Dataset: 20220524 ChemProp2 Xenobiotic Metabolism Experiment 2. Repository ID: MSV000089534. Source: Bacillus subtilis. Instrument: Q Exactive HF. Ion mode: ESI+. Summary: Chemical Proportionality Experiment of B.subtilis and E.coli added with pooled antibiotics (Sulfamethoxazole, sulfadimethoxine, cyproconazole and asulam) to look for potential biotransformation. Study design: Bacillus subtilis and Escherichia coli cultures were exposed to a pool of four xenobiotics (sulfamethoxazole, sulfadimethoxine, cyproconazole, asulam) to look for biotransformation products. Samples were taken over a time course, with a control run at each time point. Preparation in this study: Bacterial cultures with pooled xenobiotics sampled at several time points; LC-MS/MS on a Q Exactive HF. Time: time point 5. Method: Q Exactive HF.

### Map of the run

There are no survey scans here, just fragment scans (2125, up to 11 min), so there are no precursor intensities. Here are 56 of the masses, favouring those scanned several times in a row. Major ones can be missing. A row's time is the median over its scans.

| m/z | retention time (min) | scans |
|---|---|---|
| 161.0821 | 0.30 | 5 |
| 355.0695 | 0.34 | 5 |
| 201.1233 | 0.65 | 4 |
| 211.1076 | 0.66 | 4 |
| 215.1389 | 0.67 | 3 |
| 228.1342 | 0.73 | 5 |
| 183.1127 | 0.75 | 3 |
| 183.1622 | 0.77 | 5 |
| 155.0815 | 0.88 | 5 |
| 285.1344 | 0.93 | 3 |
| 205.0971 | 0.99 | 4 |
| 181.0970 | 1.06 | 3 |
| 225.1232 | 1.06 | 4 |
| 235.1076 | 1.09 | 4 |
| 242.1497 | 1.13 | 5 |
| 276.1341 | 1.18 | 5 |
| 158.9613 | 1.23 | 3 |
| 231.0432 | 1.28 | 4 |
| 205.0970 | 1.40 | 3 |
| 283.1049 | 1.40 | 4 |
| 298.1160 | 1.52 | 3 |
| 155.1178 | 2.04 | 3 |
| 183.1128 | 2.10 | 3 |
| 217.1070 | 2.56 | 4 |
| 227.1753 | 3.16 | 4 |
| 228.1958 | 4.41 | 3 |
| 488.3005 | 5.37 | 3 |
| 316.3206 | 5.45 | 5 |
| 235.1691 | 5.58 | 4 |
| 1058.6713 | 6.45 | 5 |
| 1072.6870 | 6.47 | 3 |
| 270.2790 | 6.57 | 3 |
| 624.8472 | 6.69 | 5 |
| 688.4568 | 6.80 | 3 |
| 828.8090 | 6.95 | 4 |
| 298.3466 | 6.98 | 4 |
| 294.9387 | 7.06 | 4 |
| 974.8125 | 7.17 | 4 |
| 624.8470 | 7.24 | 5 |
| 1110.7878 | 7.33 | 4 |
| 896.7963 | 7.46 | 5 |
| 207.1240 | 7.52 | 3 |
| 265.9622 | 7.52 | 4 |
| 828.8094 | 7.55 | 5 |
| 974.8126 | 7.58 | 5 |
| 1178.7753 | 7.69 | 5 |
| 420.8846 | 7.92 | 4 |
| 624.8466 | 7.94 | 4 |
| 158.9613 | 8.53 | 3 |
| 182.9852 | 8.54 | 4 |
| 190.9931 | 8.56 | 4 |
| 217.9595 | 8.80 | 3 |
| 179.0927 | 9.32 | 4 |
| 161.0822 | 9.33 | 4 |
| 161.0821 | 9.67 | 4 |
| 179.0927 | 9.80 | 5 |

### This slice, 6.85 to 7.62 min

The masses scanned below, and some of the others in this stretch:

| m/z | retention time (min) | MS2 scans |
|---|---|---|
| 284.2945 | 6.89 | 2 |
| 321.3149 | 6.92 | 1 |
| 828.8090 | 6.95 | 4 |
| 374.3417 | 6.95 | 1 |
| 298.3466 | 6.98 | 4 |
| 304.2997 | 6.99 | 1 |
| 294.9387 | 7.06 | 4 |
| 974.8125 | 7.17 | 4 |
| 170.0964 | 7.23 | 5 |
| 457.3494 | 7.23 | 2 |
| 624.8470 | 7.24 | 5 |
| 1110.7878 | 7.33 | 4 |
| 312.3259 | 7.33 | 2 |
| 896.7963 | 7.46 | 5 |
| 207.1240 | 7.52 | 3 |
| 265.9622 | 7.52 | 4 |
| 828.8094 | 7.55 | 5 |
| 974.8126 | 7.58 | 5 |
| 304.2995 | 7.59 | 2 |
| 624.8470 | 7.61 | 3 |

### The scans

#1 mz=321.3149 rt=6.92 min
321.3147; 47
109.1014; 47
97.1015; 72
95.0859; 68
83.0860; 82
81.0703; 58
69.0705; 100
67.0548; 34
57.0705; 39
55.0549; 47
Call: Ion formula C22H41O+; adduct and structure open. (p = 1.00). Likely class: Fatty Acyls.
Peak assignments:
  m/z 321.3147 C22H41O+ (precursor)
  m/z 109.1014 C8H13+
  m/z 97.1015 C7H13+
  m/z 95.0859 C7H11+
  m/z 83.0860 C6H11+
  m/z 81.0703 C6H9+
  m/z 69.0705 C5H9+
  m/z 67.0548 C5H7+
  m/z 57.0705 C4H9+
  m/z 55.0549 C4H7+

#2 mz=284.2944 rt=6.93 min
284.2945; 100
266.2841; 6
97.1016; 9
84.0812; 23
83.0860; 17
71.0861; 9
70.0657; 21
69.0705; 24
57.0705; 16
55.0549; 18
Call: Ion C18H38NO+, likely [M+H]+ of C18H37NO; structure open. (p = 0.90).
Peak assignments:
  m/z 284.2945 C18H38NO+ (precursor)
  m/z 266.2841 C18H36N+
  m/z 97.1016 C7H13+
  m/z 84.0812 C5H10N+
  m/z 83.0860 C6H11+
  m/z 71.0861 C5H11+
  m/z 70.0657 C4H8N+
  m/z 69.0705 C5H9+
  m/z 57.0705 C4H9+
  m/z 55.0549 C4H7+
Chance of each structure for C18H37NO [M+H]+:
  N-octadecylidenehydroxylamine, CCCCCCCCCCCCCCCCCC=NO 18%
  none of these 82%

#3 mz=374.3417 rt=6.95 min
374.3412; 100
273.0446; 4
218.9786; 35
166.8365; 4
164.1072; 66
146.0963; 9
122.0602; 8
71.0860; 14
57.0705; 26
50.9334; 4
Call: Ion C25H44NO+, likely [M+H]+ of C25H43NO; structure open. (p = 0.90).
Peak assignments:
  m/z 374.3412 C25H44NO+ (precursor)
  m/z 164.1072 C10H14NO+
  m/z 146.0963 C10H12N+
  m/z 122.0602 C7H8NO+
  m/z 71.0860 C5H11+
  m/z 57.0705 C4H9+

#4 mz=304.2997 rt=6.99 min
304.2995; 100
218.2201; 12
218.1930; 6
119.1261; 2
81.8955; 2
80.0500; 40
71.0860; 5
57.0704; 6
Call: [M]+ of C21H38N: Cetylpyridinium, CCCCCCCCCCCCCCCC[n+]1ccccc1, or an isomer much like it. (p = 0.94). Likely class: Pyridines and derivatives.
Peak assignments:
  m/z 304.2995 C21H38N+ (precursor)
  m/z 80.0500 C5H6N+
  m/z 71.0860 C5H11+
  m/z 57.0704 C4H9+

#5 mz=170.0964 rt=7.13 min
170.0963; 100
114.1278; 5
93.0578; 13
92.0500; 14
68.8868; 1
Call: Ion formula C12H12N+; adduct and structure open. (p = 1.00). Likely class: Benzene and substituted derivatives.
Peak assignments:
  m/z 170.0963 C12H12N+ (precursor)
  m/z 93.0578 C6H7N+•
  m/z 92.0500 C6H6N+

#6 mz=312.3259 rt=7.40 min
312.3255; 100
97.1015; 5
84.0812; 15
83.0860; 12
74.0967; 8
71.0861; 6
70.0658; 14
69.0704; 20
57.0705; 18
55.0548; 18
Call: Ion C20H42NO+, likely [M+H]+ of C20H41NO; structure open. (p = 0.90).
Peak assignments:
  m/z 312.3255 C20H42NO+ (precursor)
  m/z 97.1015 C7H13+
  m/z 84.0812 C5H10N+
  m/z 83.0860 C6H11+
  m/z 74.0967 C4H12N+
  m/z 71.0861 C5H11+
  m/z 70.0658 C4H8N+
  m/z 69.0704 C5H9+
  m/z 57.0705 C4H9+
  m/z 55.0548 C4H7+

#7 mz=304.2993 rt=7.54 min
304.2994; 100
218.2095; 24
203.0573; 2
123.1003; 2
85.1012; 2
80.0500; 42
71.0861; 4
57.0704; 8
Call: [M]+ of C21H38N: Cetylpyridinium, CCCCCCCCCCCCCCCC[n+]1ccccc1, or an isomer much like it. (p = 0.94). Likely class: Pyridines and derivatives.
Peak assignments:
  m/z 304.2994 C21H38N+ (precursor)
  m/z 85.1012 C6H13+
  m/z 80.0500 C5H6N+
  m/z 71.0861 C5H11+
  m/z 57.0704 C4H9+

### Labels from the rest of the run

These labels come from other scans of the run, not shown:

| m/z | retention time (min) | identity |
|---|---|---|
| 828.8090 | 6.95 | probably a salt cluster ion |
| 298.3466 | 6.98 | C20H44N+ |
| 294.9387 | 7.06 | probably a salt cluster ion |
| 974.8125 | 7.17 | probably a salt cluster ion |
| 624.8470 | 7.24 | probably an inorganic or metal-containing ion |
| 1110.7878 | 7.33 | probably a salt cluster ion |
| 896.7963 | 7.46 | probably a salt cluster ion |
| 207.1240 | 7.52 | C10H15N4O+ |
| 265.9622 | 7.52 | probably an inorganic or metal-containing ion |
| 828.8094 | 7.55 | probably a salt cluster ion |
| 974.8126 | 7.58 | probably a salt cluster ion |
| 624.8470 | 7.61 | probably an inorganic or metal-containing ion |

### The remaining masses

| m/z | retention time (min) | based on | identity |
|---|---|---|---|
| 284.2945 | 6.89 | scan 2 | probably C18H37NO [M+H]+ |
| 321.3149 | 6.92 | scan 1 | C22H41O+ |
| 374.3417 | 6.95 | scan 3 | probably C25H43NO [M+H]+ |
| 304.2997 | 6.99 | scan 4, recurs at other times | Cetylpyridinium or an isomer, C21H38N [M]+, usually a lab contaminant (perhaps background, or a peak's tail) |
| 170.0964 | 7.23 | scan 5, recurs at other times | C12H12N+ (perhaps background, or a peak's tail) |
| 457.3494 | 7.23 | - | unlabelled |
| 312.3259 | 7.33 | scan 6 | probably C20H41NO [M+H]+ |
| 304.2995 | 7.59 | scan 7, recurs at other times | Cetylpyridinium or an isomer, C21H38N [M]+, usually a lab contaminant (perhaps background, or a peak's tail) |